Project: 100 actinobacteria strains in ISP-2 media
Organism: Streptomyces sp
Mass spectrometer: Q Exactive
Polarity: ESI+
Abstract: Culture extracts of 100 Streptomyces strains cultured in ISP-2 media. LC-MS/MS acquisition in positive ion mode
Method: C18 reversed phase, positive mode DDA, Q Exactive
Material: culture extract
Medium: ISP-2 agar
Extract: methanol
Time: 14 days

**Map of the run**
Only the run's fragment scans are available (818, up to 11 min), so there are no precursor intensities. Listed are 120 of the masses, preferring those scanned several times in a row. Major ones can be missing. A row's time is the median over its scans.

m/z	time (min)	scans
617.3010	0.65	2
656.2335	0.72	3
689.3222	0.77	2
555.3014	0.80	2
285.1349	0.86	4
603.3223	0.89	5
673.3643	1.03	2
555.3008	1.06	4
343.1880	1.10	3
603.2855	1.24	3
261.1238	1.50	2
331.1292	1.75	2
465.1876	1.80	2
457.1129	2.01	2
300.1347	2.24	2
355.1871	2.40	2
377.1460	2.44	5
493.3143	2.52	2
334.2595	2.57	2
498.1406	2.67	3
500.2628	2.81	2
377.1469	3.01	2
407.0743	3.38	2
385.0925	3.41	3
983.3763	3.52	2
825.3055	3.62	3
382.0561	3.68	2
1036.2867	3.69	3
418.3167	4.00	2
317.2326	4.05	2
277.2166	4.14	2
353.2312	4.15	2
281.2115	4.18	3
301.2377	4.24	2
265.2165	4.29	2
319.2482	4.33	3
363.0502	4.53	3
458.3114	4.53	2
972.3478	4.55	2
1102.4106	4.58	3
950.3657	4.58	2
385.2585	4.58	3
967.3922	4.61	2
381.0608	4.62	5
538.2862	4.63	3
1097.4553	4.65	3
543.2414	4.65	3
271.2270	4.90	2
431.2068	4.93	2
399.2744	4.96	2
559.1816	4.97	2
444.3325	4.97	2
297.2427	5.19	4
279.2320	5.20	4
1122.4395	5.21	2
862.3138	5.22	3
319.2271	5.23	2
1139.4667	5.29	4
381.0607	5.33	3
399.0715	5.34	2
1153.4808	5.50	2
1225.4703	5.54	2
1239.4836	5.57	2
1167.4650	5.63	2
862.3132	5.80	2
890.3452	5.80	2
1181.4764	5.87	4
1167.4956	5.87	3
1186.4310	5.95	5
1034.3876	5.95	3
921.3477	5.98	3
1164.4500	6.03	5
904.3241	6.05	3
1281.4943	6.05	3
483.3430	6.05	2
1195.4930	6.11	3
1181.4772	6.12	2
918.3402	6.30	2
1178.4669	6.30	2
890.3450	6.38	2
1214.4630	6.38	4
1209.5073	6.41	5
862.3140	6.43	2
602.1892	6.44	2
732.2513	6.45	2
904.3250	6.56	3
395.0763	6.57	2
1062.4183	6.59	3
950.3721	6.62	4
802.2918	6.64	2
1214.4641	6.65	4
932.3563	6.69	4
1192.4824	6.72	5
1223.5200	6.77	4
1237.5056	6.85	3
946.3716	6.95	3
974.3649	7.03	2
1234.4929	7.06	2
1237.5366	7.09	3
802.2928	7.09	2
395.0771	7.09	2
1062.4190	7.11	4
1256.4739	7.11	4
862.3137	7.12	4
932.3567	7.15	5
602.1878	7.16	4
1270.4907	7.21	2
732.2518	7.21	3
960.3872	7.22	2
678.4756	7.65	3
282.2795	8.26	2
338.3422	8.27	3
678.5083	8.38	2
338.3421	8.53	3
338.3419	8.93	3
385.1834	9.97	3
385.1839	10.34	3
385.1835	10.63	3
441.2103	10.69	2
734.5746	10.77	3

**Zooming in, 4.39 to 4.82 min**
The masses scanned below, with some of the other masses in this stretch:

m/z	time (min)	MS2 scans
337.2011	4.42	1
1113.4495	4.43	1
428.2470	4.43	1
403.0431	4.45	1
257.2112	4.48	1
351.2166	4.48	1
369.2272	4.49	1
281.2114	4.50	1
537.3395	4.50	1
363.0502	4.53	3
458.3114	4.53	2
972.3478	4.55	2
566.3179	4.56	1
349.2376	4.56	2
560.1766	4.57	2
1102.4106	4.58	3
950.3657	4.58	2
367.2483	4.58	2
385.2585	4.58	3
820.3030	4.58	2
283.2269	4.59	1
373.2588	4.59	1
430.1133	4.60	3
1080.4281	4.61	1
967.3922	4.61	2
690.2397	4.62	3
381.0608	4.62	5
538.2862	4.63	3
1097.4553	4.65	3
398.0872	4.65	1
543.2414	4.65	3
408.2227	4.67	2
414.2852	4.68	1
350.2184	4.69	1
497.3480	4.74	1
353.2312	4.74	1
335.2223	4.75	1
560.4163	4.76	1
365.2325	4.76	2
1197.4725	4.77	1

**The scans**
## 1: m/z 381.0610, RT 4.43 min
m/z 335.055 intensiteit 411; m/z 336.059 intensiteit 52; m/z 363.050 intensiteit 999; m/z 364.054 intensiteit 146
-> The ion is C20H13O8+. Confidence 0.99.
Peak assignments: m/z 363.050 C20H11O7+ (loss of H2O); m/z 335.055 C19H11O6+ (loss of CH2O2)

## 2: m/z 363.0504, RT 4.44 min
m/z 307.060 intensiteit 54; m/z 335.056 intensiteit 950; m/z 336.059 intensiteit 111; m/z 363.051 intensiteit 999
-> Best ion formula, uncertain: C20H11O7+. Confidence 0.53.
Peak assignments: m/z 363.051 C20H11O7+ (precursor); m/z 335.056 C19H11O6+ (loss of CO); m/z 307.060 C18H11O5+ (loss of C2O2)

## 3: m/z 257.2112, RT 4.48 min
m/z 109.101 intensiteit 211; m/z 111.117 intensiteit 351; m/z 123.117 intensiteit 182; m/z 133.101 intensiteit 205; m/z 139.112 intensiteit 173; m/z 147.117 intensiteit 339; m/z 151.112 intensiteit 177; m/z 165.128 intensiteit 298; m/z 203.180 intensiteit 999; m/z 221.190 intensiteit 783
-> Likely formula C15H28O3 ([M+H]+, ion C15H29O3+). Confidence 0.90.
Peak assignments: m/z 221.190 C15H25O+ (loss of 2 H2O); m/z 203.180 C15H23+ (loss of 3 H2O); m/z 139.112 C9H15O+; m/z 133.101 C10H13+; m/z 123.117 C9H15+; m/z 111.117 C8H15+; m/z 109.101 C8H13+

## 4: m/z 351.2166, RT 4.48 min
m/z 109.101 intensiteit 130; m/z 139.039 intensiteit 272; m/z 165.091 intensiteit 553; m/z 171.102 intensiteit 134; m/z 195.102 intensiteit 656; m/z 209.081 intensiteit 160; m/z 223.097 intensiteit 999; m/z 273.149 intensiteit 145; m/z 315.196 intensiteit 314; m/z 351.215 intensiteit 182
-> The ion is C20H31O5+. Confidence 0.99.
Peak assignments: m/z 351.215 C20H31O5+ (precursor); m/z 315.196 C20H27O3+ (loss of 2 H2O); m/z 273.149 C17H21O3+; m/z 223.097 C12H15O4+; m/z 209.081 C11H13O4+; m/z 195.102 C11H15O3+; m/z 171.102 C9H15O3+; m/z 165.091 C10H13O2+; m/z 139.039 C7H7O3+; m/z 109.101 C8H13+

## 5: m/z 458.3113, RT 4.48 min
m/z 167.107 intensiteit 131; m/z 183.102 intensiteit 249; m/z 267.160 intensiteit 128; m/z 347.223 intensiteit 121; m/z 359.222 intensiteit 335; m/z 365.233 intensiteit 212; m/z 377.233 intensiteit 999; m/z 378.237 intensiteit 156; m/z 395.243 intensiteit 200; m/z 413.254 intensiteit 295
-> Likely formula C24H40O7 ([M+NH4]+, ion C24H44NO7+). Confidence 0.83.
Peak assignments: m/z 413.254 C22H37O7+ (loss of C2H7N); m/z 395.243 C22H35O6+; m/z 377.233 C22H33O5+; m/z 365.233 C21H33O5+; m/z 359.222 C22H31O4+; m/z 347.223 C21H31O4+; m/z 267.160 C15H23O4+; m/z 183.102 C10H15O3+; m/z 167.107 C10H15O2+

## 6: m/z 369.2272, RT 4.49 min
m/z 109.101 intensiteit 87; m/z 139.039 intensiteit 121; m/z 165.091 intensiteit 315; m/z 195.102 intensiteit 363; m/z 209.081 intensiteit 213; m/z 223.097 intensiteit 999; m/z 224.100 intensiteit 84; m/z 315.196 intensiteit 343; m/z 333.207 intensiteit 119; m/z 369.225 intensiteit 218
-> Best ion formula, uncertain: C20H33O6+. Confidence 0.89.
Peak assignments: m/z 369.225 C20H33O6+ (precursor); m/z 333.207 C20H29O4+ (loss of 2 H2O); m/z 315.196 C20H27O3+ (loss of 3 H2O); m/z 223.097 C12H15O4+; m/z 209.081 C11H13O4+; m/z 195.102 C11H15O3+; m/z 165.091 C10H13O2+; m/z 139.039 C7H7O3+; m/z 109.101 C8H13+

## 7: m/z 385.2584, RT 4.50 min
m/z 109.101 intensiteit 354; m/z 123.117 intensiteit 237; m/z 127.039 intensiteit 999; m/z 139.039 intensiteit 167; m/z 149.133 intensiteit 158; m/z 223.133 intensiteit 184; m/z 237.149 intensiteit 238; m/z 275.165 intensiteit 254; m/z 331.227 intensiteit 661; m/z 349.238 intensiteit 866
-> Likely formula C21H36O6 ([M+H]+, ion C21H37O6+). Confidence 0.99. Likely class: Fatty Acyls.
Peak assignments: m/z 349.238 C21H33O4+ (loss of 2 H2O); m/z 331.227 C21H31O3+ (loss of 3 H2O); m/z 237.149 C14H21O3+; m/z 223.133 C13H19O3+; m/z 149.133 C11H17+; m/z 139.039 C7H7O3+; m/z 127.039 C6H7O3+; m/z 123.117 C9H15+; m/z 109.101 C8H13+

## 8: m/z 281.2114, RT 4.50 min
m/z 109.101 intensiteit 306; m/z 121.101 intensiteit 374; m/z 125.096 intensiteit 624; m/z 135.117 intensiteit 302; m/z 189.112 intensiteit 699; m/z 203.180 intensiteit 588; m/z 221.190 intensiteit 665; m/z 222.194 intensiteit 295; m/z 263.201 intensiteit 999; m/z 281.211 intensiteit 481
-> The ion is C17H29O3+. Confidence 0.99.
Peak assignments: m/z 281.211 C17H29O3+ (precursor); m/z 263.201 C17H27O2+ (loss of H2O); m/z 221.190 C15H25O+ (loss of C2H4O2); m/z 203.180 C15H23+ (loss of C2H6O3); m/z 135.117 C10H15+; m/z 125.096 C8H13O+; m/z 121.101 C9H13+; m/z 109.101 C8H13+

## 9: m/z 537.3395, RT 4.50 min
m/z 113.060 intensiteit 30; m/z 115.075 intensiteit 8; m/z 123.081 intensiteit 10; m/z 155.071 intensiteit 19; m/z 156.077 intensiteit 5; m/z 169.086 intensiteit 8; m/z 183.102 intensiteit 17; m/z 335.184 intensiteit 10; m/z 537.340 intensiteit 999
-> Low-mass fragments fit 155.071 C8H11O3+, 123.081 C8H11O+, 115.075 C6H11O2+, 113.060 C6H9O2+. Formula candidates: C28H50NaO8+ 0.35; C30H49O8+ 0.16. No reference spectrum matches.

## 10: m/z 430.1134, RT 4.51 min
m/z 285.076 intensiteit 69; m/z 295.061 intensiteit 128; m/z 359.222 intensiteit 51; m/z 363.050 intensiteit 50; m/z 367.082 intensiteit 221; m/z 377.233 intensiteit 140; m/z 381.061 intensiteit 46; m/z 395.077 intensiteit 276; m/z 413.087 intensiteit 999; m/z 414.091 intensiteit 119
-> The ion is C21H20NO9+. Confidence 0.99. Likely class: Tetracyclines.
Peak assignments: m/z 413.087 C21H17O9+ (loss of NH3); m/z 395.077 C21H15O8+ (loss of H2O + NH3); m/z 381.061 C20H13O8+; m/z 367.082 C20H15O7+ (loss of CH5NO2); m/z 363.050 C20H11O7+; m/z 295.061 C17H11O5+; m/z 285.076 C16H13O5+

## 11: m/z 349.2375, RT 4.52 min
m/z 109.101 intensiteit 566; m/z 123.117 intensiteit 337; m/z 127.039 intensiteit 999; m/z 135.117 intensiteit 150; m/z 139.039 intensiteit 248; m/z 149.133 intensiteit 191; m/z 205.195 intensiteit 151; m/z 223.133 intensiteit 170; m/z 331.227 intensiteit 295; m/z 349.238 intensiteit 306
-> Comes out with scan 7, and the two masses fit one molecule, C21H36O6, as [M+H]+ there and [M+H-2H2O]+ here. So this ion is probably C21H33O4+.
Peak assignments: m/z 349.238 C21H33O4+ (precursor); m/z 331.227 C21H31O3+ (loss of H2O); m/z 223.133 C13H19O3+; m/z 205.195 C15H25+; m/z 149.133 C11H17+; m/z 139.039 C7H7O3+; m/z 135.117 C10H15+; m/z 127.039 C6H7O3+; m/z 123.117 C9H15+; m/z 109.101 C8H13+

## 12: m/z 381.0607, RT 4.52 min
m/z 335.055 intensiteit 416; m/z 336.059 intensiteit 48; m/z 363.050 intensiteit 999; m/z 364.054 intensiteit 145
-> The ion is C20H13O8+. Confidence 0.99.
Peak assignments: m/z 363.050 C20H11O7+ (loss of H2O); m/z 335.055 C19H11O6+ (loss of CH2O2)

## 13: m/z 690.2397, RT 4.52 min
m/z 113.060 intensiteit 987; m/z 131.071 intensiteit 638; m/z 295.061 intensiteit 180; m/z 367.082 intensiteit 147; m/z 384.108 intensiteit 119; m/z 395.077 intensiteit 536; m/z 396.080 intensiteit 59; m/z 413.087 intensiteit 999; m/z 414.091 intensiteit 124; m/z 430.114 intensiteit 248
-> Likely formula C33H39NO15 ([M+H]+, ion C33H40NO15+). Confidence 0.99.
Peak assignments: m/z 430.114 C21H20NO9+; m/z 413.087 C21H17O9+; m/z 395.077 C21H15O8+; m/z 384.108 C20H18NO7+; m/z 367.082 C20H15O7+; m/z 295.061 C17H11O5+; m/z 131.071 C6H11O3+; m/z 113.060 C6H9O2+

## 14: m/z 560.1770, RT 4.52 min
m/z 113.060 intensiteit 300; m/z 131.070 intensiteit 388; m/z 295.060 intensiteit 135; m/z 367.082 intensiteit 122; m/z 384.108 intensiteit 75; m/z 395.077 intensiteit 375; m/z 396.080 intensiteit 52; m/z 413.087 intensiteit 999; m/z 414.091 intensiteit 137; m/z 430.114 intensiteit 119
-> Likely formula C27H29NO12 ([M+H]+, ion C27H30NO12+). Confidence 0.93.
Peak assignments: m/z 430.114 C21H20NO9+; m/z 413.087 C21H17O9+; m/z 395.077 C21H15O8+; m/z 384.108 C20H18NO7+; m/z 367.082 C20H15O7+; m/z 295.060 C17H11O5+; m/z 131.070 C6H11O3+; m/z 113.060 C6H9O2+

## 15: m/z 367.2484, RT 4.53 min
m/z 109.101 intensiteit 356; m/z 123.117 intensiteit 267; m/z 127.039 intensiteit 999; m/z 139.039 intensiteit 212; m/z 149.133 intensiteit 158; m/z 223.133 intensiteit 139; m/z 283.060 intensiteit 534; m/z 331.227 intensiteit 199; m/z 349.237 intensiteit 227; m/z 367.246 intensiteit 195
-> Comes out with scan 7, and together they fit one molecule, C21H36O6, as [M+H]+ there and [M+H-H2O]+ here. The ion is then C21H35O5+.
Peak assignments: m/z 367.246 C21H35O5+ (precursor); m/z 349.237 C21H33O4+ (loss of H2O); m/z 331.227 C21H31O3+ (loss of 2 H2O); m/z 223.133 C13H19O3+; m/z 149.133 C11H17+; m/z 139.039 C7H7O3+; m/z 127.039 C6H7O3+; m/z 123.117 C9H15+; m/z 109.101 C8H13+

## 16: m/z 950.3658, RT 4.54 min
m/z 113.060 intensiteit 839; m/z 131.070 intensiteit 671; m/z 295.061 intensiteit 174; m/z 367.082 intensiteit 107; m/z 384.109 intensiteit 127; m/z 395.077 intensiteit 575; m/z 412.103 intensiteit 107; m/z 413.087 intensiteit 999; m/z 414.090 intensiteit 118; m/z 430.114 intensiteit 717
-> Low-mass fragments fit 131.070 C6H11O3+, 113.060 C6H9O2+. Formula: undetermined. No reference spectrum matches.

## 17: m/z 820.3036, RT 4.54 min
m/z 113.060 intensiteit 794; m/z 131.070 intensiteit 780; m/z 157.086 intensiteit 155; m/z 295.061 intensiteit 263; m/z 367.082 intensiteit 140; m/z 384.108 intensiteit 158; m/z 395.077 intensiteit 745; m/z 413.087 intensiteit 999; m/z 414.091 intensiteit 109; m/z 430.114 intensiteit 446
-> The ion is C39H50NO18+. Confidence 0.98.
Peak assignments: m/z 430.114 C21H20NO9+; m/z 413.087 C21H17O9+; m/z 395.077 C21H15O8+; m/z 384.108 C20H18NO7+; m/z 367.082 C20H15O7+; m/z 295.061 C17H11O5+; m/z 157.086 C8H13O3+; m/z 131.070 C6H11O3+; m/z 113.060 C6H9O2+

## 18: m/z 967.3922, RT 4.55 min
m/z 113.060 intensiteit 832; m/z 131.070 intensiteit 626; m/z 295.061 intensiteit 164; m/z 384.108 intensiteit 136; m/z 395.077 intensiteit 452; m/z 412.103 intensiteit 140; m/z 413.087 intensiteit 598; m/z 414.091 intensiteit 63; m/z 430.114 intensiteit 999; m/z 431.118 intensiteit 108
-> Low-mass fragments fit 131.070 C6H11O3+, 113.060 C6H9O2+. Formula: undetermined. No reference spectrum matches.

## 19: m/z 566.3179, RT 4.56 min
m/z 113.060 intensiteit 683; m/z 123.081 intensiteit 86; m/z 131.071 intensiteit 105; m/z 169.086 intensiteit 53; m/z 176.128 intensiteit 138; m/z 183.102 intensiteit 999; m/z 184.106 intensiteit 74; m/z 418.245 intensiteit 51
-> Formula candidates: C26H48NO12+ 0.73. Top candidate: [M+NH4]+ of C26H44O12. Under C26H48NO12+: fragments: 418.245 C20H36NO8+, 183.102 C10H15O3+, 176.128 C8H18NO3+, 169.086 C9H13O3+, 131.071 C6H11O3+, 123.081 C8H11O+, 113.060 C6H9O2+. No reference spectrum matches.

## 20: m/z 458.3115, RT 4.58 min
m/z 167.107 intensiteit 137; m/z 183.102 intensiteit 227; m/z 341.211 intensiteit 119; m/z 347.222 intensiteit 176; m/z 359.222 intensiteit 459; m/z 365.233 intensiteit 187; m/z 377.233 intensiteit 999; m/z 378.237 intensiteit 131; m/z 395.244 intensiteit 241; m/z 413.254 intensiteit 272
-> Likely formula C24H40O7 ([M+NH4]+, ion C24H44NO7+). Confidence 0.83.
Peak assignments: m/z 413.254 C22H37O7+ (loss of C2H7N); m/z 395.244 C22H35O6+; m/z 377.233 C22H33O5+; m/z 365.233 C21H33O5+; m/z 359.222 C22H31O4+; m/z 347.222 C21H31O4+; m/z 341.211 C22H29O3+; m/z 183.102 C10H15O3+; m/z 167.107 C10H15O2+

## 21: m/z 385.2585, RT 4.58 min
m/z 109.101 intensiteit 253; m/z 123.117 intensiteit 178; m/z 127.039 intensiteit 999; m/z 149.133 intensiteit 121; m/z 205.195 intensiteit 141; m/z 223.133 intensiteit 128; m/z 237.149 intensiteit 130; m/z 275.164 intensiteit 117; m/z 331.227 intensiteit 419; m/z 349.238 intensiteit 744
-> Likely formula C21H36O6 ([M+H]+, ion C21H37O6+). Confidence 1.00. Likely class: Fatty Acyls.
Peak assignments: m/z 349.238 C21H33O4+ (loss of 2 H2O); m/z 331.227 C21H31O3+ (loss of 3 H2O); m/z 237.149 C14H21O3+; m/z 223.133 C13H19O3+; m/z 205.195 C15H25+; m/z 149.133 C11H17+; m/z 127.039 C6H7O3+; m/z 123.117 C9H15+; m/z 109.101 C8H13+

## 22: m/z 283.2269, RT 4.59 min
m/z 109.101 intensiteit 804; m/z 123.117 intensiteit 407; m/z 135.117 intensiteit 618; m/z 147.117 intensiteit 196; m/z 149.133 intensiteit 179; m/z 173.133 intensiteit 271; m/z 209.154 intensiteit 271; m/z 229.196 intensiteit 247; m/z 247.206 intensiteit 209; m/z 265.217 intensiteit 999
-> The ion is C17H31O3+. Confidence 0.99.
Peak assignments: m/z 265.217 C17H29O2+ (loss of H2O); m/z 247.206 C17H27O+ (loss of 2 H2O); m/z 229.196 C17H25+ (loss of 3 H2O); m/z 209.154 C13H21O2+ (loss of C4H10O); m/z 149.133 C11H17+; m/z 147.117 C11H15+; m/z 135.117 C10H15+; m/z 123.117 C9H15+; m/z 109.101 C8H13+

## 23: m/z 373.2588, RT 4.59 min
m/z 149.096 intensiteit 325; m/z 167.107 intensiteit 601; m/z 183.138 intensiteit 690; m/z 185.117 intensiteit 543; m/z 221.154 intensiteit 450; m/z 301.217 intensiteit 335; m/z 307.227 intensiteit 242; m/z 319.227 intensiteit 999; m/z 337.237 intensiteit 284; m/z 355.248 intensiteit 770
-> Likely formula C20H36O6 ([M+H]+, ion C20H37O6+). Confidence 0.85.
Peak assignments: m/z 355.248 C20H35O5+ (loss of H2O); m/z 337.237 C20H33O4+ (loss of 2 H2O); m/z 319.227 C20H31O3+ (loss of 3 H2O); m/z 307.227 C19H31O3+; m/z 301.217 C20H29O2+; m/z 185.117 C10H17O3+; m/z 183.138 C11H19O2+; m/z 167.107 C10H15O2+; m/z 149.096 C10H13O+

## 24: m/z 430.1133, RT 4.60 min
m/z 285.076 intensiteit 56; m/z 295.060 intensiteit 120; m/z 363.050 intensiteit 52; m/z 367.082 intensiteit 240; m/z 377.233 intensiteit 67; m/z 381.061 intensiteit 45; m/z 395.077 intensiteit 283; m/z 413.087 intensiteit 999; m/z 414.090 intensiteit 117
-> The ion is C21H20NO9+. Confidence 0.99. Likely class: Tetracyclines.
Peak assignments: m/z 413.087 C21H17O9+ (loss of NH3); m/z 395.077 C21H15O8+ (loss of H2O + NH3); m/z 381.061 C20H13O8+; m/z 367.082 C20H15O7+ (loss of CH5NO2); m/z 363.050 C20H11O7+; m/z 295.060 C17H11O5+; m/z 285.076 C16H13O5+

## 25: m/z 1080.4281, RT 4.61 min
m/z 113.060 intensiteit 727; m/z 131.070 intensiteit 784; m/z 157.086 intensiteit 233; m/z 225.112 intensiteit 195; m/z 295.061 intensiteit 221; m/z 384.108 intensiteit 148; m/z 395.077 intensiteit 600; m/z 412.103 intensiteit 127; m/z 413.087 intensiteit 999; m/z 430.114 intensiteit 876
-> Low-mass fragments fit 157.086 C8H13O3+, 131.070 C6H11O3+, 113.060 C6H9O2+. Formula: undetermined. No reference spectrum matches.

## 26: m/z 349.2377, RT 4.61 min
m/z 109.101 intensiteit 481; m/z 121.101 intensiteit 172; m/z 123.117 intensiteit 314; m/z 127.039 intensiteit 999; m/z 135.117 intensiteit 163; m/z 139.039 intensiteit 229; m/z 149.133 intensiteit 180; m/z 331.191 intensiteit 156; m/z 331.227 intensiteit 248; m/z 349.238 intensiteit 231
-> Elutes with scan 7, and together they fit one molecule, C21H36O6, as [M+H]+ there and [M+H-2H2O]+ here. That would make the ion C21H33O4+.
Peak assignments: m/z 349.238 C21H33O4+ (precursor); m/z 331.227 C21H31O3+ (loss of H2O); m/z 149.133 C11H17+; m/z 139.039 C7H7O3+; m/z 135.117 C10H15+; m/z 127.039 C6H7O3+; m/z 123.117 C9H15+; m/z 121.101 C9H13+; m/z 109.101 C8H13+

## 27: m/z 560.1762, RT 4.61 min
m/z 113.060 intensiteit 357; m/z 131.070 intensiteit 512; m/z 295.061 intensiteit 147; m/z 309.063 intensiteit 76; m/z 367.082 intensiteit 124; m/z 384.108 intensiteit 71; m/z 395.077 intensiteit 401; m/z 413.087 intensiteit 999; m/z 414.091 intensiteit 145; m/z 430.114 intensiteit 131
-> Likely formula C27H29NO12 ([M+H]+, ion C27H30NO12+). Confidence 0.94.
Peak assignments: m/z 430.114 C21H20NO9+; m/z 413.087 C21H17O9+; m/z 395.077 C21H15O8+; m/z 384.108 C20H18NO7+; m/z 367.082 C20H15O7+; m/z 295.061 C17H11O5+; m/z 131.070 C6H11O3+; m/z 113.060 C6H9O2+

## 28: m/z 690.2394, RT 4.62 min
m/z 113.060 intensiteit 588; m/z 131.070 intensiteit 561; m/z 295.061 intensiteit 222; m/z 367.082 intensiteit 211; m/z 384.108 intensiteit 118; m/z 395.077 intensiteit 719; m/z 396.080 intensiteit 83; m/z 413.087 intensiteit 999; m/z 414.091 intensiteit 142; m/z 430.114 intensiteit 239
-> Likely formula C33H39NO15 ([M+H]+, ion C33H40NO15+). Confidence 0.99.
Peak assignments: m/z 430.114 C21H20NO9+; m/z 413.087 C21H17O9+; m/z 395.077 C21H15O8+; m/z 384.108 C20H18NO7+; m/z 367.082 C20H15O7+; m/z 295.061 C17H11O5+; m/z 131.070 C6H11O3+; m/z 113.060 C6H9O2+

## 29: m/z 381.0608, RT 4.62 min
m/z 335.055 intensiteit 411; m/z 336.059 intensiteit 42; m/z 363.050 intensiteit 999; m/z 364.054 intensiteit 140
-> The ion is C20H13O8+. Confidence 0.99.
Peak assignments: m/z 363.050 C20H11O7+ (loss of H2O); m/z 335.055 C19H11O6+ (loss of CH2O2)

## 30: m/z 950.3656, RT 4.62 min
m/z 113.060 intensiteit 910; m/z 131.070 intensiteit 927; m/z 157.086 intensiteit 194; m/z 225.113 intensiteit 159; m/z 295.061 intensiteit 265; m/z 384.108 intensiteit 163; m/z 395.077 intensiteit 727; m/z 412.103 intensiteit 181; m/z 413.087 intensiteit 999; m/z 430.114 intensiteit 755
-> Low-mass fragments fit 157.086 C8H13O3+, 131.070 C6H11O3+, 113.060 C6H9O2+. Formula: undetermined. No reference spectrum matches.

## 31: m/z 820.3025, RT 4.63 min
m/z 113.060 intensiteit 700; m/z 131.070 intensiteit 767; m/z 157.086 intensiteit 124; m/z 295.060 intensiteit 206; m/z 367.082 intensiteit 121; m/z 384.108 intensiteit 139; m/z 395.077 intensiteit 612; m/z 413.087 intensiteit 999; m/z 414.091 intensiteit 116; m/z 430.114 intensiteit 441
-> The ion is C39H50NO18+. Confidence 0.98.
Peak assignments: m/z 430.114 C21H20NO9+; m/z 413.087 C21H17O9+; m/z 395.077 C21H15O8+; m/z 384.108 C20H18NO7+; m/z 367.082 C20H15O7+; m/z 295.060 C17H11O5+; m/z 157.086 C8H13O3+; m/z 131.070 C6H11O3+; m/z 113.060 C6H9O2+

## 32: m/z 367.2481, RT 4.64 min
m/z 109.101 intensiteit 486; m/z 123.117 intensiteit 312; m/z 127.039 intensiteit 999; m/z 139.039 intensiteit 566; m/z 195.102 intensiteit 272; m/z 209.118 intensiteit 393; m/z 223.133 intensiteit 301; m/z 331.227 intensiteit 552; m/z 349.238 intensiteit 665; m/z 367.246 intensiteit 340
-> Comes out with scan 7, and together they fit one molecule, C21H36O6, as [M+H]+ there and [M+H-H2O]+ here. That would make the ion C21H35O5+.
Peak assignments: m/z 367.246 C21H35O5+ (precursor); m/z 349.238 C21H33O4+ (loss of H2O); m/z 331.227 C21H31O3+ (loss of 2 H2O); m/z 223.133 C13H19O3+; m/z 209.118 C12H17O3+; m/z 195.102 C11H15O3+; m/z 139.039 C7H7O3+; m/z 127.039 C6H7O3+; m/z 123.117 C9H15+; m/z 109.101 C8H13+

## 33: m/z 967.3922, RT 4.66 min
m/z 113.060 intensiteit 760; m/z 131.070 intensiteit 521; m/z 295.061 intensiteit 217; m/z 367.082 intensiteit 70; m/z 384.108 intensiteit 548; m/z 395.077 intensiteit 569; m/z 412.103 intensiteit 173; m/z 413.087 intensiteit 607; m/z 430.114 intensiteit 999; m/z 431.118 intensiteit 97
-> Low-mass fragments fit 131.070 C6H11O3+, 113.060 C6H9O2+. Formula: undetermined. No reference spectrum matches.

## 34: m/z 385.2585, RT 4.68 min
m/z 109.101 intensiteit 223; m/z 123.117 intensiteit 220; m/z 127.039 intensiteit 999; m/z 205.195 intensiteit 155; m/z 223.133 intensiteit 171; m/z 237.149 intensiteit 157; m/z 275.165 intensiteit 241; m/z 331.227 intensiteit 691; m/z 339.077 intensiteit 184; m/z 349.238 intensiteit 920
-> Likely formula C21H36O6 ([M+H]+, ion C21H37O6+). Confidence 0.99. Likely class: Fatty Acyls.
Peak assignments: m/z 349.238 C21H33O4+ (loss of 2 H2O); m/z 331.227 C21H31O3+ (loss of 3 H2O); m/z 237.149 C14H21O3+; m/z 223.133 C13H19O3+; m/z 205.195 C15H25+; m/z 127.039 C6H7O3+; m/z 123.117 C9H15+; m/z 109.101 C8H13+

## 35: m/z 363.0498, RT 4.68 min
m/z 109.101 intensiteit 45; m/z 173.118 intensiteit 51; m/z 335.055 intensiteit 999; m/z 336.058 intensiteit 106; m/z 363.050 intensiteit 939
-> The ion is C20H11O7+. Another ion of the same compound would help confirm this. Confidence 0.97.
Peak assignments: m/z 363.050 C20H11O7+ (precursor); m/z 335.055 C19H11O6+ (loss of CO)

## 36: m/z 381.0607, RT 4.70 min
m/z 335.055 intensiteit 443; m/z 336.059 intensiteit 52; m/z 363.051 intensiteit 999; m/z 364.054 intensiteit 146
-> Likely formula C20H12O8 ([M+H]+, ion C20H13O8+). Confidence 0.98.
Peak assignments: m/z 363.051 C20H11O7+ (loss of H2O); m/z 335.055 C19H11O6+ (loss of CH2O2)

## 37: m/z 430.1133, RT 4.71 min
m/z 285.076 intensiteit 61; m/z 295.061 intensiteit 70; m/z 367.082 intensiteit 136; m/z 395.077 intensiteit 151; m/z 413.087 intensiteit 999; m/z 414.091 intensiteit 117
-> The ion is C21H20NO9+. Confidence 0.99. Likely class: Tetracyclines.
Peak assignments: m/z 413.087 C21H17O9+ (loss of NH3); m/z 395.077 C21H15O8+ (loss of H2O + NH3); m/z 367.082 C20H15O7+ (loss of CH5NO2); m/z 295.061 C17H11O5+; m/z 285.076 C16H13O5+

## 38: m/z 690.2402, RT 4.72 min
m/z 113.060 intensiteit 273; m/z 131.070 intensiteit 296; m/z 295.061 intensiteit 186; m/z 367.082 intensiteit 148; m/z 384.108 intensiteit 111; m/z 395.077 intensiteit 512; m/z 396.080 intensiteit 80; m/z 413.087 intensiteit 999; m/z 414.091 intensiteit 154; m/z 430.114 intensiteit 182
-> Likely formula C33H39NO15 ([M+H]+, ion C33H40NO15+). Confidence 0.99.
Peak assignments: m/z 430.114 C21H20NO9+; m/z 413.087 C21H17O9+; m/z 395.077 C21H15O8+; m/z 384.108 C20H18NO7+; m/z 367.082 C20H15O7+; m/z 295.061 C17H11O5+; m/z 131.070 C6H11O3+; m/z 113.060 C6H9O2+

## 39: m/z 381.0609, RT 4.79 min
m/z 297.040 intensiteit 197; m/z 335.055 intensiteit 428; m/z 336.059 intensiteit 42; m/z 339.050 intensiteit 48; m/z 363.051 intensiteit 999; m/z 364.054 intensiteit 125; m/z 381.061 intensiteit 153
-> Likely formula C20H12O8 ([M+H]+, ion C20H13O8+). Confidence 0.96.
Peak assignments: m/z 381.061 C20H13O8+ (precursor); m/z 363.051 C20H11O7+ (loss of H2O); m/z 339.050 C18H11O7+ (loss of C2H2O); m/z 335.055 C19H11O6+ (loss of CH2O2); m/z 297.040 C16H9O6+ (loss of C4H4O2)

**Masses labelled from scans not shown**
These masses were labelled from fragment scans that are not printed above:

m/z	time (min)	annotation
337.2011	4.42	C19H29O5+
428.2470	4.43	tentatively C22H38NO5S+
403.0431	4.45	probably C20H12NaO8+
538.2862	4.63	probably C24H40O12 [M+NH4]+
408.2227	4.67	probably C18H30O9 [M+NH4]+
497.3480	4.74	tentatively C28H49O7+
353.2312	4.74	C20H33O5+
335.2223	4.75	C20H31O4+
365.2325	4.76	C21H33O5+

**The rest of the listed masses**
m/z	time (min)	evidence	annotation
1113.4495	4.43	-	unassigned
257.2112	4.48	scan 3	probably C15H28O3 [M+H]+
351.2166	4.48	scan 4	C20H31O5+
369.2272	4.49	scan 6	tentatively C20H33O6+
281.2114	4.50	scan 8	C17H29O3+
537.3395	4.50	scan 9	unassigned
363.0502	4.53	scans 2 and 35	tentatively C20H11O7+
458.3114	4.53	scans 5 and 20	probably C24H40O7 [M+NH4]+
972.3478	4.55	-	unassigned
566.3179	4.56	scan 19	unassigned
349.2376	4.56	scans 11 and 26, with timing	probably [M+H-2H2O]+ of the molecule that gives 385.2585 (C21H36O6)
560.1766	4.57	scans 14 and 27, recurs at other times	probably C27H29NO12 [M+H]+ (perhaps background, or a peak's tail)
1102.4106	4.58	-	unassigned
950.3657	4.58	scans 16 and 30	unassigned
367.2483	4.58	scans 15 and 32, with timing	probably [M+H-H2O]+ of the molecule that gives 385.2585 (C21H36O6)
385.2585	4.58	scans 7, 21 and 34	probably C21H36O6 [M+H]+
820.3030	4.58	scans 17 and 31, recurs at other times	C39H50NO18+ (perhaps background, or a peak's tail)
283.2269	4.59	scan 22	C17H31O3+
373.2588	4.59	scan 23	probably C20H36O6 [M+H]+
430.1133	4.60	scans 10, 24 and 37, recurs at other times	C21H20NO9+ (perhaps background, or a peak's tail)
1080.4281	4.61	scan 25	unassigned
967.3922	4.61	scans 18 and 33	unassigned
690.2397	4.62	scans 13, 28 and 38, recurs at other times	probably C33H39NO15 [M+H]+ (perhaps background, or a peak's tail)
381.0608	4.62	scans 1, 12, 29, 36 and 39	probably C20H12O8 [M+H]+
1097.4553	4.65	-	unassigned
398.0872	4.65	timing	probably [M+NH4]+ of the molecule that gives 381.0608 (C20H12O8)
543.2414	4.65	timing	probably [M+Na]+ of the molecule that gives 538.2862 (C24H40O12)
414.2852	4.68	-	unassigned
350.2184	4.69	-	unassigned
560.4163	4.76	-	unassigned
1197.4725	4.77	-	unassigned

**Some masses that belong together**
- At 4.58 min, 3 masses probably come from one molecule, C21H36O6: 385.2585 [M+H]+, 367.2483 [M+H-H2O]+ and 349.2376 [M+H-2H2O]+.
- At 4.62 min, 2 masses probably come from one molecule, C20H12O8: 381.0608 [M+H]+ and 398.0872 [M+NH4]+.
- At 4.63 min, 2 masses probably come from one molecule, C24H40O12: 538.2862 [M+NH4]+ and 543.2414 [M+Na]+.